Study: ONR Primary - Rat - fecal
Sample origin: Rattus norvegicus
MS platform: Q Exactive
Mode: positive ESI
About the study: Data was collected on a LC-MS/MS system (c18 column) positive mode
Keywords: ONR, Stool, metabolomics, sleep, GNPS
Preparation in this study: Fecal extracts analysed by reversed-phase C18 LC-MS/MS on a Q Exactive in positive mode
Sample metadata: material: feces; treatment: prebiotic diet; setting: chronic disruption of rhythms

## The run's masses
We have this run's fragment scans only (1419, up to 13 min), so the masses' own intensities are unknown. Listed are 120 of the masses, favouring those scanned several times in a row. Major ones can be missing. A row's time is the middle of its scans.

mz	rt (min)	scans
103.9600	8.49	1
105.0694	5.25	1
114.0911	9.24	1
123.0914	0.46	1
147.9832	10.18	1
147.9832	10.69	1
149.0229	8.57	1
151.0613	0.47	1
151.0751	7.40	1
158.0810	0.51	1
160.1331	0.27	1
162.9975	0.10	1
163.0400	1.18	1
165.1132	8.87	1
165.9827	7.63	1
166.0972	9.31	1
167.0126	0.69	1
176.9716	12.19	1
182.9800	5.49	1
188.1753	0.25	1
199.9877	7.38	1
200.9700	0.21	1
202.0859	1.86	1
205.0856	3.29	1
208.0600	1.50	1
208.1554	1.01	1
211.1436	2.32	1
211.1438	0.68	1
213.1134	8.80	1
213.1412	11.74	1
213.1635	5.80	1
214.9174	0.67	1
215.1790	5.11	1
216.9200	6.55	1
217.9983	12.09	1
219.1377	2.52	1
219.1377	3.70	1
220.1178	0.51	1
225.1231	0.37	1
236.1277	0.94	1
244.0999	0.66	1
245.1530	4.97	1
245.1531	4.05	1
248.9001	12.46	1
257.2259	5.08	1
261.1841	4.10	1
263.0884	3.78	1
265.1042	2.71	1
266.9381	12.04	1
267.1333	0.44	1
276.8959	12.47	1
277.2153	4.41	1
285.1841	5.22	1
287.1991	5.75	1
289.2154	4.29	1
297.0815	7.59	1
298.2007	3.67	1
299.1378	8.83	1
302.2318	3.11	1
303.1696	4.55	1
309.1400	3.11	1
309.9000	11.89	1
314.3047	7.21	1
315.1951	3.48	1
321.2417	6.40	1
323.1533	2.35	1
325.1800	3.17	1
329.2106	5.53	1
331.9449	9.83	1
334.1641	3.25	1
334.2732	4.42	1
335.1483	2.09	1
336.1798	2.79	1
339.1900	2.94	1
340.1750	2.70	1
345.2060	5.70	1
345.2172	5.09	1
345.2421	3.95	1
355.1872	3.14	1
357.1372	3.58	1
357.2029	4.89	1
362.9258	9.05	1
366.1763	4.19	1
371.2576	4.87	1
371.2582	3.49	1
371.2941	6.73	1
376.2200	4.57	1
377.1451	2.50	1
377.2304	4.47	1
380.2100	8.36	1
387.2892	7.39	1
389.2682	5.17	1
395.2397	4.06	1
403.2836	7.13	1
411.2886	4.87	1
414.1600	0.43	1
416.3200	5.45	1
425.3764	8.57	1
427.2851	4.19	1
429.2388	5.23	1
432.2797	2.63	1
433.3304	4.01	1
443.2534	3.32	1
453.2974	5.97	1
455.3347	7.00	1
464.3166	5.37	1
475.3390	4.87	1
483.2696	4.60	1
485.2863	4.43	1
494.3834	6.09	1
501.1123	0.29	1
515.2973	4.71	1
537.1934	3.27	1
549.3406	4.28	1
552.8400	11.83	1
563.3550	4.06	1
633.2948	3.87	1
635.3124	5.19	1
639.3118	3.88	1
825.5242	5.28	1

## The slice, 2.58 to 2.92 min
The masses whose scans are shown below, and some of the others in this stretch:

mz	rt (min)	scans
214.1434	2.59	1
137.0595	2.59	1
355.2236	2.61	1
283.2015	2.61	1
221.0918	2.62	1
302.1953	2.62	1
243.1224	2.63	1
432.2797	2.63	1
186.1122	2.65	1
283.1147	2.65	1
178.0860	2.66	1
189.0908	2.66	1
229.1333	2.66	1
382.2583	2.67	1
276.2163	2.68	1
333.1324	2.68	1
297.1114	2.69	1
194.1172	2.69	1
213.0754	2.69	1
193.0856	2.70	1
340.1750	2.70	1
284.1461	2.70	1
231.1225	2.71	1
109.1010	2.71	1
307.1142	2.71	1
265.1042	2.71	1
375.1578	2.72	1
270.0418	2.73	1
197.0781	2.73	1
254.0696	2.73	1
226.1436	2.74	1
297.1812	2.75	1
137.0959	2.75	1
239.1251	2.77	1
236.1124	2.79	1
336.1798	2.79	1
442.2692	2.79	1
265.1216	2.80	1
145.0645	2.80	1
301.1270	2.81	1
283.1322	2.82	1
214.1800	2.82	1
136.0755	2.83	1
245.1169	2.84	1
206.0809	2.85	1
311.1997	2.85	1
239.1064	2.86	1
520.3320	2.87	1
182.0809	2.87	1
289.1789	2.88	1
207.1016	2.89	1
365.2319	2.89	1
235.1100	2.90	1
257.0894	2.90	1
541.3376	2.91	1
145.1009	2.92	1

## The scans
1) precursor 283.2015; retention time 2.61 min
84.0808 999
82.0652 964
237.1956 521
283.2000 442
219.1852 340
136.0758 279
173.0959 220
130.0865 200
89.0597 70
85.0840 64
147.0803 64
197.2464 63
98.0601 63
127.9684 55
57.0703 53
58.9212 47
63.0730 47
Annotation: Composition C15H27N2O3+; not identified further. (p = 0.96). Class: Carboxylic acids and derivatives.
Assigned peaks: m/z 283.2000 C15H27N2O3+ precursor; m/z 237.1956 C14H25N2O+ (loss of CH2O2); m/z 219.1852 C14H23N2+ (loss of CH2O2 + H2O); m/z 173.0959 C12H13O+; m/z 147.0803 C10H11O+; m/z 136.0758 C8H10NO+; m/z 130.0865 C6H12NO2+; m/z 98.0601 C5H8NO+; m/z 84.0808 C5H10N+; m/z 82.0652 C5H8N+; m/z 57.0703 C4H9+

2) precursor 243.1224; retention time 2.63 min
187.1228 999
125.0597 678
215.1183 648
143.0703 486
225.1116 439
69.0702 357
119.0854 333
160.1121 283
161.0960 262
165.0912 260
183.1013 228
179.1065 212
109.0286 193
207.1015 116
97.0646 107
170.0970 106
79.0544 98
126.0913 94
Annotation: Composition C12H19O5+; not identified further. This ion alone may not settle the call. (p = 0.96).
Assigned peaks: m/z 225.1116 C12H17O4+ (loss of H2O); m/z 207.1015 C12H15O3+ (loss of 2 H2O); m/z 183.1013 C10H15O3+ (loss of C2H4O2); m/z 179.1065 C11H15O2+ (loss of CH2O2 + H2O); m/z 165.0912 C10H13O2+ (loss of C2H6O3); m/z 161.0960 C11H13O+; m/z 143.0703 C7H11O3+; m/z 125.0597 C7H9O2+; m/z 119.0854 C9H11+; m/z 109.0286 C6H5O2+; m/z 97.0646 C6H9O+; m/z 79.0544 C6H7+; m/z 69.0702 C5H9+

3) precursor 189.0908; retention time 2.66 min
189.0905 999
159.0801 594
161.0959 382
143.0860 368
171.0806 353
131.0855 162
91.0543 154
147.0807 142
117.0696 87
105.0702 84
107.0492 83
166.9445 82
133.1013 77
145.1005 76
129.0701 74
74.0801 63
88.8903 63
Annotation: Composition C12H13O2+; not identified further. (p = 1.00).
Assigned peaks: m/z 189.0905 C12H13O2+ precursor; m/z 171.0806 C12H11O+ (loss of H2O); m/z 161.0959 C11H13O+ (loss of CO); m/z 159.0801 C11H11O+ (loss of CH2O); m/z 147.0807 C10H11O+ (loss of C2H2O); m/z 145.1005 C11H13+ (loss of CO2); m/z 143.0860 C11H11+ (loss of CH2O2); m/z 133.1013 C10H13+ (loss of C2O2); m/z 131.0855 C10H11+ (loss of C2H2O2); m/z 129.0701 C10H9+ (loss of C2H4O2); m/z 117.0696 C9H9+ (loss of C3H4O2); m/z 107.0492 C7H7O+ (loss of C5H6O); m/z 105.0702 C8H9+ (loss of C4H4O2); m/z 91.0543 C7H7+ (loss of C5H6O2)

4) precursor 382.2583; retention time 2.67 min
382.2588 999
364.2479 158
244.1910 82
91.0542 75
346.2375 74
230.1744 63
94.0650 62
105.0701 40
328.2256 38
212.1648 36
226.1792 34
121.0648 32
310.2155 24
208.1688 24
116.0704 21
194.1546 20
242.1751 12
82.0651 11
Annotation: Ion C21H36NO5+, likely [M+H]+ of C21H35NO5; structure open. (p = 0.98).
Assigned peaks: m/z 382.2588 C21H36NO5+ precursor; m/z 364.2479 C21H34NO4+ (loss of H2O); m/z 346.2375 C21H32NO3+ (loss of 2 H2O); m/z 310.2155 C21H28NO+; m/z 244.1910 C13H26NO3+; m/z 242.1751 C13H24NO3+; m/z 230.1744 C12H24NO3+; m/z 226.1792 C13H24NO2+; m/z 212.1648 C12H22NO2+; m/z 208.1688 C13H22NO+; m/z 194.1546 C12H20NO+; m/z 121.0648 C8H9O+; m/z 116.0704 C5H10NO2+; m/z 105.0701 C8H9+; m/z 94.0650 C6H8N+; m/z 91.0542 C7H7+; m/z 82.0651 C5H8N+

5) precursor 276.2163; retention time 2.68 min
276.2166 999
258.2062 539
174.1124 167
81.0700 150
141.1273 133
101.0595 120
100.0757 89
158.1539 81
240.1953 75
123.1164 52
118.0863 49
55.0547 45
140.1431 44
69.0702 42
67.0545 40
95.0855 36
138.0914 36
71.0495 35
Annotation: Ion C14H30NO4+, likely [M+H]+ of C14H29NO4; structure open. (p = 0.96).
Assigned peaks: m/z 276.2166 C14H30NO4+ precursor; m/z 258.2062 C14H28NO3+ (loss of H2O); m/z 240.1953 C14H26NO2+ (loss of 2 H2O); m/z 174.1124 C8H16NO3+; m/z 158.1539 C9H20NO+; m/z 141.1273 C9H17O+; m/z 140.1431 C9H18N+; m/z 138.0914 C8H12NO+; m/z 123.1164 C9H15+; m/z 118.0863 C5H12NO2+; m/z 101.0595 C5H9O2+; m/z 100.0757 C5H10NO+; m/z 95.0855 C7H11+; m/z 81.0700 C6H9+; m/z 71.0495 C4H7O+; m/z 69.0702 C5H9+; m/z 67.0545 C5H7+; m/z 55.0547 C4H7+

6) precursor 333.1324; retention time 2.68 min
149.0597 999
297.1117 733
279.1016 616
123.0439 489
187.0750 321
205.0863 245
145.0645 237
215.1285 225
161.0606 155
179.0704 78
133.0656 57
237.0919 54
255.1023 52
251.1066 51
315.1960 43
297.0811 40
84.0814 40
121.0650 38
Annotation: Composition C18H21O6+; not identified further. (p = 1.00).
Assigned peaks: m/z 297.1117 C18H17O4+ (loss of 2 H2O); m/z 279.1016 C18H15O3+ (loss of 3 H2O); m/z 255.1023 C16H15O3+ (loss of C2H6O3); m/z 251.1066 C17H15O2+; m/z 237.0919 C16H13O2+; m/z 205.0863 C12H13O3+; m/z 187.0750 C12H11O2+; m/z 179.0704 C10H11O3+; m/z 161.0606 C10H9O2+; m/z 149.0597 C9H9O2+; m/z 145.0645 C10H9O+; m/z 133.0656 C9H9O+; m/z 123.0439 C7H7O2+

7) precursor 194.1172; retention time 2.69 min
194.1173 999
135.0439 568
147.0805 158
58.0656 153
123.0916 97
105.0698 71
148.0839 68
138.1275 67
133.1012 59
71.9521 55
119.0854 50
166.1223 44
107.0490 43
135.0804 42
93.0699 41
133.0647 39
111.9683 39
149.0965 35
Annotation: Composition C11H16NO2+; not identified further. (p = 1.00).
Assigned peaks: m/z 194.1173 C11H16NO2+ precursor; m/z 166.1223 C10H16NO+ (loss of CO); m/z 149.0965 C10H13O+ (loss of CH3NO); m/z 147.0805 C10H11O+ (loss of CH5NO); m/z 135.0804 C9H11O+ (loss of C2H5NO); m/z 135.0439 C8H7O2+ (loss of C3H9N); m/z 133.1012 C10H13+ (loss of CH3NO2); m/z 133.0647 C9H9O+ (loss of C2H7NO); m/z 119.0854 C9H11+ (loss of C2H5NO2); m/z 107.0490 C7H7O+ (loss of C4H9NO); m/z 105.0698 C8H9+ (loss of C3H7NO2); m/z 93.0699 C7H9+

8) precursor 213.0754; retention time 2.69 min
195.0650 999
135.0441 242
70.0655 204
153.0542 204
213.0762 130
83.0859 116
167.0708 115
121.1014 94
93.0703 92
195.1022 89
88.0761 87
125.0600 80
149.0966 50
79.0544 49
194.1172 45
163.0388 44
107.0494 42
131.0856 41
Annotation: C10H13O5+ fits the precursor's mass; [M+H]+ of C10H12O5. Structure not assigned.
Assigned peaks: m/z 213.0762 C10H13O5+ precursor; m/z 195.0650 C10H11O4+ (loss of H2O); m/z 167.0708 C9H11O3+ (loss of CH2O2); m/z 163.0388 C9H7O3+; m/z 153.0542 C8H9O3+ (loss of C2H4O2); m/z 135.0441 C8H7O2+ (loss of C2H6O3); m/z 125.0600 C7H9O2+ (loss of C3H4O3); m/z 107.0494 C7H7O+; m/z 93.0703 C7H9+; m/z 83.0859 C6H11+; m/z 79.0544 C6H7+

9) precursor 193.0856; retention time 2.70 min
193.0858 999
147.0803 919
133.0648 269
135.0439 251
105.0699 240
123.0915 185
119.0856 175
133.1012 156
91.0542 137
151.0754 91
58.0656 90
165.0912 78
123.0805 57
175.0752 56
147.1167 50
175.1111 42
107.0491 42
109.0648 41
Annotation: Composition C11H13O3+; not identified further. (p = 1.00).
Assigned peaks: m/z 193.0858 C11H13O3+ precursor; m/z 175.0752 C11H11O2+ (loss of H2O); m/z 165.0912 C10H13O2+ (loss of CO); m/z 151.0754 C9H11O2+ (loss of C2H2O); m/z 147.0803 C10H11O+ (loss of CH2O2); m/z 135.0439 C8H7O2+ (loss of C3H6O); m/z 133.0648 C9H9O+ (loss of C2H4O2); m/z 123.0805 C8H11O+ (loss of C3H2O2); m/z 119.0856 C9H11+ (loss of C2H2O3); m/z 109.0648 C7H9O+ (loss of C4H4O2); m/z 107.0491 C7H7O+ (loss of C4H6O2); m/z 105.0699 C8H9+ (loss of C3H4O3); m/z 91.0542 C7H7+

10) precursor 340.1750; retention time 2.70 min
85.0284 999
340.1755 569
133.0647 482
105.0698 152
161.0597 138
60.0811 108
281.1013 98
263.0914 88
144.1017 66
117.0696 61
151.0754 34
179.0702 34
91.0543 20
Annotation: Composition C17H26NO6+; not identified further. (p = 1.00).
Assigned peaks: m/z 340.1755 C17H26NO6+ precursor; m/z 281.1013 C14H17O6+ (loss of C3H9N); m/z 263.0914 C14H15O5+; m/z 161.0597 C10H9O2+; m/z 144.1017 C7H14NO2+; m/z 133.0647 C9H9O+; m/z 117.0696 C9H9+; m/z 105.0698 C8H9+; m/z 85.0284 C4H5O2+; m/z 60.0811 C3H10N+

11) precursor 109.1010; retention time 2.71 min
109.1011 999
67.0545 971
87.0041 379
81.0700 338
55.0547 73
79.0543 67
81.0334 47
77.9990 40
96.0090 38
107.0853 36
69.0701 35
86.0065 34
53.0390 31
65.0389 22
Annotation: Composition C8H13+; not identified further. (p = 1.00).
Assigned peaks: m/z 109.1011 C8H13+ precursor; m/z 81.0700 C6H9+ (loss of C2H4); m/z 79.0543 C6H7+ (loss of C2H6); m/z 67.0545 C5H7+ (loss of C3H6); m/z 55.0547 C4H7+ (loss of C4H6)

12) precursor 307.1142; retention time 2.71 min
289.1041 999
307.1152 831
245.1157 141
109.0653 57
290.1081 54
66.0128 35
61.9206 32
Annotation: Composition C14H20NaO6+; not identified further. (p = 0.98).
Assigned peaks: m/z 307.1152 C14H20NaO6+ precursor; m/z 289.1041 C14H18NaO5+ (loss of H2O); m/z 245.1157 C13H18NaO3+ (loss of CH2O3); m/z 109.0653 C7H9O+

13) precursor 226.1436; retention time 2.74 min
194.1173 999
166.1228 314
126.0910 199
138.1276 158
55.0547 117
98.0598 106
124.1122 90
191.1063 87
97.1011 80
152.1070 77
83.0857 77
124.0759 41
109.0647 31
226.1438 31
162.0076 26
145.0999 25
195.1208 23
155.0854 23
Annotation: Ion C12H20NO3+, likely [M+H]+ of C12H19NO3; structure open. (p = 0.88).
Assigned peaks: m/z 226.1438 C12H20NO3+ precursor; m/z 194.1173 C11H16NO2+ (loss of CH4O); m/z 191.1063 C12H15O2+ (loss of H2O + NH3); m/z 166.1228 C10H16NO+ (loss of C2H4O2); m/z 152.1070 C9H14NO+ (loss of C3H6O2); m/z 138.1276 C9H16N+ (loss of C3H4O3); m/z 126.0910 C7H12NO+; m/z 124.1122 C8H14N+; m/z 124.0759 C7H10NO+; m/z 98.0598 C5H8NO+; m/z 97.1011 C7H13+; m/z 83.0857 C6H11+; m/z 55.0547 C4H7+

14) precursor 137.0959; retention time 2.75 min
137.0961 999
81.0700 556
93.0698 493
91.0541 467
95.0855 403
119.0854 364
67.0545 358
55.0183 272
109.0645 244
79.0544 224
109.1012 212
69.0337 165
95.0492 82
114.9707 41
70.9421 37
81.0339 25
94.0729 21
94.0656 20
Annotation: Composition C9H13O+; not identified further. (p = 1.00).
Assigned peaks: m/z 137.0961 C9H13O+ precursor; m/z 119.0854 C9H11+ (loss of H2O); m/z 109.1012 C8H13+ (loss of CO); m/z 109.0645 C7H9O+ (loss of C2H4); m/z 95.0855 C7H11+ (loss of C2H2O); m/z 95.0492 C6H7O+ (loss of C3H6); m/z 93.0698 C7H9+ (loss of C2H4O); m/z 91.0541 C7H7+ (loss of C2H6O); m/z 81.0700 C6H9+ (loss of C3H4O); m/z 81.0339 C5H5O+ (loss of C4H8); m/z 79.0544 C6H7+ (loss of C3H6O); m/z 69.0337 C4H5O+ (loss of C5H8); m/z 67.0545 C5H7+ (loss of C4H6O); m/z 55.0183 C3H3O+ (loss of C6H10)

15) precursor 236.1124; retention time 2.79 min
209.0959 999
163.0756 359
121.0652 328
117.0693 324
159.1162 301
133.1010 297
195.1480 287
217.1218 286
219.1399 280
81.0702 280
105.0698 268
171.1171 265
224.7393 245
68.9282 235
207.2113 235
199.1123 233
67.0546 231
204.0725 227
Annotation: By mass alone: 171.1171 C13H15+, 121.0652 C8H9O+, 81.0702 C6H9+, 67.0546 C5H7+.

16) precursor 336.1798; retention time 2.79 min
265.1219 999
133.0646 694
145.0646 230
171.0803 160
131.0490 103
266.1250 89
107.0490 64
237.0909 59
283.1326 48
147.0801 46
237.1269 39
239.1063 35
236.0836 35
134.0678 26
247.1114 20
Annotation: Ion C18H26NO5+, likely [M+NH4]+ of C18H22O5; structure open. (p = 0.98).
Assigned peaks: m/z 283.1326 C18H19O3+ (loss of 2 H2O + NH3); m/z 265.1219 C18H17O2+; m/z 237.0909 C16H13O2+; m/z 171.0803 C12H11O+; m/z 147.0801 C10H11O+; m/z 145.0646 C10H9O+; m/z 133.0646 C9H9O+; m/z 131.0490 C9H7O+; m/z 107.0490 C7H7O+

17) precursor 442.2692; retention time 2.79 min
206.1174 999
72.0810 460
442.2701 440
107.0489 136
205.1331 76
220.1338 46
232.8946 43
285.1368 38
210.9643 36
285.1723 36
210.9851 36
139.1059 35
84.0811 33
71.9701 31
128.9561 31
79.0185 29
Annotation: Ion C25H36N3O4+, likely [M+H]+ of C25H35N3O4; structure open. (p = 0.93). Class: Phenols.
Assigned peaks: m/z 442.2701 C25H36N3O4+ precursor; m/z 220.1338 C13H18NO2+; m/z 206.1174 C12H16NO2+; m/z 205.1331 C12H17N2O+; m/z 107.0489 C7H7O+; m/z 72.0810 C4H10N+
Ranked candidates for C25H35N3O4 [M+H]+: 0.17 NCCCCN(CCCNC(=O)CCc1ccc(O)cc1)C(=O)CCc1ccc(O)cc1 (in silico); 0.03 O=C(CCc1ccc(O)cc1)NCCCCNCCCNC(=O)CCc1ccc(O)cc1 (in silico); 0.80 something else

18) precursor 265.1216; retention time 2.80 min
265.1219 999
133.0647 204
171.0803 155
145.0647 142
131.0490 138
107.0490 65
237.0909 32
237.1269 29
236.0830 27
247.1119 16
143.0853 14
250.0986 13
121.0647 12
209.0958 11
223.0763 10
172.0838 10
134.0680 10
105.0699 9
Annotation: Composition C18H17O2+; not identified further. (p = 1.00).
Assigned peaks: m/z 265.1219 C18H17O2+ precursor; m/z 247.1119 C18H15O+ (loss of H2O); m/z 237.1269 C17H17O+ (loss of CO); m/z 237.0909 C16H13O2+ (loss of C2H4); m/z 236.0830 C16H12O2+•; m/z 223.0763 C15H11O2+ (loss of C3H6); m/z 209.0958 C15H13O+ (loss of C3H4O); m/z 171.0803 C12H11O+ (loss of C6H6O); m/z 145.0647 C10H9O+; m/z 143.0853 C11H11+; m/z 133.0647 C9H9O+; m/z 131.0490 C9H7O+; m/z 121.0647 C8H9O+; m/z 107.0490 C7H7O+; m/z 105.0699 C8H9+

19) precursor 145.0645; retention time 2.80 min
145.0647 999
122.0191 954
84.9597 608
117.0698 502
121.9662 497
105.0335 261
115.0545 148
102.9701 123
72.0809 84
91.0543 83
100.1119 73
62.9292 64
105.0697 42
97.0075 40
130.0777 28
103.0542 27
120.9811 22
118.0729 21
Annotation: Composition C10H9O+; not identified further.

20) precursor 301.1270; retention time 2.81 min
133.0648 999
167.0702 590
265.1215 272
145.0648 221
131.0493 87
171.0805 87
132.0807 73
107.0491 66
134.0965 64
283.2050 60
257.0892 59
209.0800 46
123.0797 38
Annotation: By mass alone: 134.0965 C9H12N+, 132.0807 C9H10N+, 107.0491 C7H7O+. Candidate ion formulas, none certain: C14H21O7+ 0.37.

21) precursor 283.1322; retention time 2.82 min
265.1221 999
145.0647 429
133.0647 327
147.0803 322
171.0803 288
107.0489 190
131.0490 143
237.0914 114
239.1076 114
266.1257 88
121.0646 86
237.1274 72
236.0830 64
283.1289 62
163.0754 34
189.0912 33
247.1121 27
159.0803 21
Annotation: Appears at about the same time as scan 16, and together they fit one molecule, C18H22O5, as [M+NH4]+ there and [M+H-2H2O]+ here. The ion is then C18H19O3+.
Assigned peaks: m/z 265.1221 C18H17O2+ (loss of H2O); m/z 239.1076 C16H15O2+ (loss of C2H4O); m/z 237.1274 C17H17O+ (loss of CH2O2); m/z 237.0914 C16H13O2+ (loss of C2H6O); m/z 171.0803 C12H11O+; m/z 147.0803 C10H11O+; m/z 145.0647 C10H9O+; m/z 133.0647 C9H9O+; m/z 131.0490 C9H7O+; m/z 121.0646 C8H9O+; m/z 107.0489 C7H7O+

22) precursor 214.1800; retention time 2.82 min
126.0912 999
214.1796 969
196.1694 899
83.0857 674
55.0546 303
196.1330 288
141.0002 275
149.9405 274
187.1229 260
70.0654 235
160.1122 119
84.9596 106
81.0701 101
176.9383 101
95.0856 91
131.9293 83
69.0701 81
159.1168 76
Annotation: Ion C12H24NO2+, likely [M+H]+ of C12H23NO2; structure open. (p = 0.81).
Assigned peaks: m/z 214.1796 C12H24NO2+ precursor; m/z 196.1694 C12H22NO+ (loss of H2O); m/z 126.0912 C7H12NO+ (loss of C5H12O); m/z 95.0856 C7H11+; m/z 83.0857 C6H11+; m/z 81.0701 C6H9+; m/z 70.0654 C4H8N+; m/z 69.0701 C5H9+; m/z 55.0546 C4H7+

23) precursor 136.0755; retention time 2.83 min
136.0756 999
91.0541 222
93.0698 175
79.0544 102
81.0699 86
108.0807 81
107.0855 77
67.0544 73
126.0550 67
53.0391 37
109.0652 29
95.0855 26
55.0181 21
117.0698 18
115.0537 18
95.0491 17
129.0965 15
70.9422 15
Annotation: Composition C8H10NO+; not identified further. (p = 1.00).
Assigned peaks: m/z 136.0756 C8H10NO+ precursor; m/z 109.0652 C7H9O+ (loss of HCN); m/z 108.0807 C7H10N+ (loss of CO); m/z 95.0491 C6H7O+ (loss of C2H3N); m/z 93.0698 C7H9+ (loss of HNCO); m/z 91.0541 C7H7+ (loss of CH3NO); m/z 81.0699 C6H9+ (loss of C2HNO); m/z 79.0544 C6H7+ (loss of C2H3NO); m/z 67.0544 C5H7+ (loss of C3H3NO); m/z 55.0181 C3H3O+ (loss of C5H7N); m/z 53.0391 C4H5+ (loss of C4H5NO)

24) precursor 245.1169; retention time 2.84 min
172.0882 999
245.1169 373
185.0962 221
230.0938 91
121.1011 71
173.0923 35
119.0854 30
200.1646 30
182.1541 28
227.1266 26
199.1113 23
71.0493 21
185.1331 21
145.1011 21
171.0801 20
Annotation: Composition C15H17O3+; not identified further. (p = 0.99).
Assigned peaks: m/z 245.1169 C15H17O3+ precursor; m/z 185.0962 C13H13O+ (loss of C2H4O2); m/z 172.0882 C12H12O+•; m/z 121.1011 C9H13+

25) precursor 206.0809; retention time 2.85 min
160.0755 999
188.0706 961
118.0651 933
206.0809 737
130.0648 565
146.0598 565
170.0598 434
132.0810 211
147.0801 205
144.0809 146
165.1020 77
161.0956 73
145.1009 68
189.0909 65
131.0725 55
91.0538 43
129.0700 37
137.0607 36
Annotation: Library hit: Indolelactic acid; C11H11NO3; [M+H]+; O=C(O)C(O)Cc1c[nH]c2ccccc12.
Assigned peaks: m/z 206.0809 C11H12NO3+ precursor; m/z 188.0706 C11H10NO2+ (loss of H2O); m/z 170.0598 C11H8NO+ (loss of 2 H2O); m/z 160.0755 C10H10NO+ (loss of CH2O2); m/z 146.0598 C9H8NO+ (loss of C2H4O2); m/z 144.0809 C10H10N+ (loss of CH2O3); m/z 132.0810 C9H10N+ (piece *Cc1c[nH]c2ccccc12); m/z 130.0648 C9H8N+ indolylmethyl (quinolinium); m/z 118.0651 C8H8N+ (piece *c1c[nH]c2ccccc12)

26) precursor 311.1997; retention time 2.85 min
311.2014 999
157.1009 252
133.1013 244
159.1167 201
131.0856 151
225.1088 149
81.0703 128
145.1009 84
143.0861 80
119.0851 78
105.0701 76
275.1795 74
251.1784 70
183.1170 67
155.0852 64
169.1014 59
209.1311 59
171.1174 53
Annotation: Composition C21H27O2+; not identified further. (p = 1.00).
Assigned peaks: m/z 311.2014 C21H27O2+ precursor; m/z 275.1795 C21H23+ (loss of 2 H2O); m/z 251.1784 C19H23+ (loss of C2H4O2); m/z 183.1170 C14H15+; m/z 171.1174 C13H15+; m/z 169.1014 C13H13+; m/z 159.1167 C12H15+; m/z 157.1009 C12H13+; m/z 155.0852 C12H11+; m/z 145.1009 C11H13+; m/z 143.0861 C11H11+; m/z 133.1013 C10H13+; m/z 131.0856 C10H11+; m/z 119.0851 C9H11+; m/z 105.0701 C8H9+; m/z 81.0703 C6H9+

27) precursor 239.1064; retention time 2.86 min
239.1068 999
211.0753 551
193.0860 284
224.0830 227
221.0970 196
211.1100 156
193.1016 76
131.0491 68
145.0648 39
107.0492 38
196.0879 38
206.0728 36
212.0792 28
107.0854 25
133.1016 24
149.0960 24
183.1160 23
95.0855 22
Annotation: Composition C16H15O2+; not identified further. (p = 1.00).
Assigned peaks: m/z 239.1068 C16H15O2+ precursor; m/z 224.0830 C15H12O2+•; m/z 221.0970 C16H13O+ (loss of H2O); m/z 211.0753 C14H11O2+ (loss of C2H4); m/z 193.1016 C15H13+ (loss of CH2O2); m/z 183.1160 C14H15+ (loss of C2O2); m/z 145.0648 C10H9O+ (loss of C6H6O); m/z 131.0491 C9H7O+; m/z 107.0854 C8H11+; m/z 107.0492 C7H7O+

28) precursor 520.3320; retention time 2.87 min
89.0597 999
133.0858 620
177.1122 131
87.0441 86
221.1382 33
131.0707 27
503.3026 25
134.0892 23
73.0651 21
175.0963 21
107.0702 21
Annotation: Level 2: undecaethylene glycol | C22H46O12 | [M+NH4]+ | OCCOCCOCCOCCOCCOCCOCCOCCOCCOCCOCCO.
Assigned peaks: m/z 221.1382 C10H21O5+ (piece *CCOCCOCCOCCOCCO); m/z 177.1122 C8H17O4+ (piece *CCOCCOCCOCCO); m/z 175.0963 C8H15O4+; m/z 133.0858 C6H13O3+ (piece *CCOCCOCCO); m/z 131.0707 C6H11O3+; m/z 89.0597 C4H9O2+ (piece *CCOCCO); m/z 87.0441 C4H7O2+; m/z 73.0651 C4H9O+

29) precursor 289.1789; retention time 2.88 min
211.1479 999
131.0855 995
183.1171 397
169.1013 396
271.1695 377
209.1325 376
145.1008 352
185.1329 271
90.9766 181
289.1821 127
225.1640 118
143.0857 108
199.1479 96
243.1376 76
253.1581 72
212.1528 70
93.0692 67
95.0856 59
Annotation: Ion formula probably C18H25O3+. (p = 0.67).
Assigned peaks: m/z 289.1821 C18H25O3+ precursor; m/z 271.1695 C18H23O2+ (loss of H2O); m/z 253.1581 C18H21O+ (loss of 2 H2O); m/z 243.1376 C16H19O2+ (loss of C2H6O); m/z 225.1640 C17H21+ (loss of CH2O2 + H2O); m/z 211.1479 C16H19+ (loss of C2H6O3); m/z 209.1325 C16H17+; m/z 199.1479 C15H19+ (loss of C3H6O3); m/z 185.1329 C14H17+; m/z 183.1171 C14H15+; m/z 169.1013 C13H13+; m/z 145.1008 C11H13+; m/z 143.0857 C11H11+; m/z 131.0855 C10H11+; m/z 95.0856 C7H11+; m/z 93.0692 C7H9+

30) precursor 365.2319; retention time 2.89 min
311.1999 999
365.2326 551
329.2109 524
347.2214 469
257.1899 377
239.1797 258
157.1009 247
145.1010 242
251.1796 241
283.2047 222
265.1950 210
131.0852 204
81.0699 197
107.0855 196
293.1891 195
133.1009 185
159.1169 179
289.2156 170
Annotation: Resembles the [M+H]+ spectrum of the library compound (CC(CCC(=O)O)C1CCC2C3C(=O)C(O)C4CC(O)CCC4(C)C3CCC12C, m/z 407.2792); the precursor differs by -C3H6. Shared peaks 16, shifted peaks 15. Ion C21H33O5+, neutral C21H32O5. The link is tentative.
Assigned peaks: m/z 365.2326 C21H33O5+ precursor; m/z 347.2214 C21H31O4+ (loss of H2O); m/z 329.2109 C21H29O3+ (loss of 2 H2O); m/z 311.1999 C21H27O2+ (loss of 3 H2O); m/z 293.1891 C21H25O+; m/z 283.2047 C20H27O+; m/z 265.1950 C20H25+; m/z 251.1796 C19H23+; m/z 239.1797 C18H23+; m/z 159.1169 C12H15+; m/z 157.1009 C12H13+; m/z 145.1010 C11H13+; m/z 133.1009 C10H13+; m/z 131.0852 C10H11+; m/z 107.0855 C8H11+; m/z 81.0699 C6H9+

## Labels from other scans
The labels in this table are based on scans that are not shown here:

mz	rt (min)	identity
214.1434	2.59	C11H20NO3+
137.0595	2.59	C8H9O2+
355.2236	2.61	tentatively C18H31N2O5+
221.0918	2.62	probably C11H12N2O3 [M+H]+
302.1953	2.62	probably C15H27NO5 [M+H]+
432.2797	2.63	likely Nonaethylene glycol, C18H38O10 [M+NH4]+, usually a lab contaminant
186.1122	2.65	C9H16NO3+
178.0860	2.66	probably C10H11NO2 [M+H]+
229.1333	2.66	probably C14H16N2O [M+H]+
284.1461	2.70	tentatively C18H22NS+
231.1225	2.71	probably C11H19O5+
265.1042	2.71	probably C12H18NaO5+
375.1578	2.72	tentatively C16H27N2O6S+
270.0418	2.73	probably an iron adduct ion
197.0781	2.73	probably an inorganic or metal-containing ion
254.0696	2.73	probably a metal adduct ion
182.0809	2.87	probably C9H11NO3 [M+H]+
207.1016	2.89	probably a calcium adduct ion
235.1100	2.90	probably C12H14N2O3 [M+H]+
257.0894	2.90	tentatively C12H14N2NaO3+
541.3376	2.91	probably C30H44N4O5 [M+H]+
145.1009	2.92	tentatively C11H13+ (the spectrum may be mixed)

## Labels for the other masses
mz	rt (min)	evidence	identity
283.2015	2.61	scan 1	C15H27N2O3+
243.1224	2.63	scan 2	probably C12H19O5+
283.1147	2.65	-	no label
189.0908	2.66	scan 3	C12H13O2+
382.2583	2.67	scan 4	probably C21H35NO5 [M+H]+
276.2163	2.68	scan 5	probably C14H29NO4 [M+H]+
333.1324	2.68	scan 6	C18H21O6+
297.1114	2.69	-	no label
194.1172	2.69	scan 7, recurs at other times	C11H16NO2+ (perhaps background, or a peak's tail)
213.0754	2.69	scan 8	probably C10H12O5 [M+H]+
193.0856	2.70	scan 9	C11H13O3+
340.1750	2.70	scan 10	C17H26NO6+
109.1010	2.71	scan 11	C8H13+
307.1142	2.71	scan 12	C14H20NaO6+
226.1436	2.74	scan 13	probably C12H19NO3 [M+H]+
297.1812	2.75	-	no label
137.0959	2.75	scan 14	C9H13O+
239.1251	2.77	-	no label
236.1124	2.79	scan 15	no label
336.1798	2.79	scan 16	probably C18H22O5 [M+NH4]+
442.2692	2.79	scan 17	probably C25H35N3O4 [M+H]+
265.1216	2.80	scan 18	C18H17O2+
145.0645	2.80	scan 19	probably C10H9O+
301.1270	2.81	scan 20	no label
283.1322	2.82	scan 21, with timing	probably [M+H-2H2O]+ of the molecule that gives 336.1798 (C18H22O5)
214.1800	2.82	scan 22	probably C12H23NO2 [M+H]+
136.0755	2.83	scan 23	C8H10NO+
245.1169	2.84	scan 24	C15H17O3+
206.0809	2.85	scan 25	putatively Indolelactic acid, C11H11NO3 [M+H]+
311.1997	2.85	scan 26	C21H27O2+
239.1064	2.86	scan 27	C16H15O2+
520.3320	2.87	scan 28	putatively undecaethylene glycol, C22H46O12 [M+NH4]+, usually a lab contaminant
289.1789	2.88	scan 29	tentatively C18H25O3+
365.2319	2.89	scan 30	probably C21H32O5 [M+H]+

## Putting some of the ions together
- At 2.79 min, 2 masses probably come from one molecule, C18H22O5: 336.1798 [M+NH4]+ and 283.1322 [M+H-2H2O]+.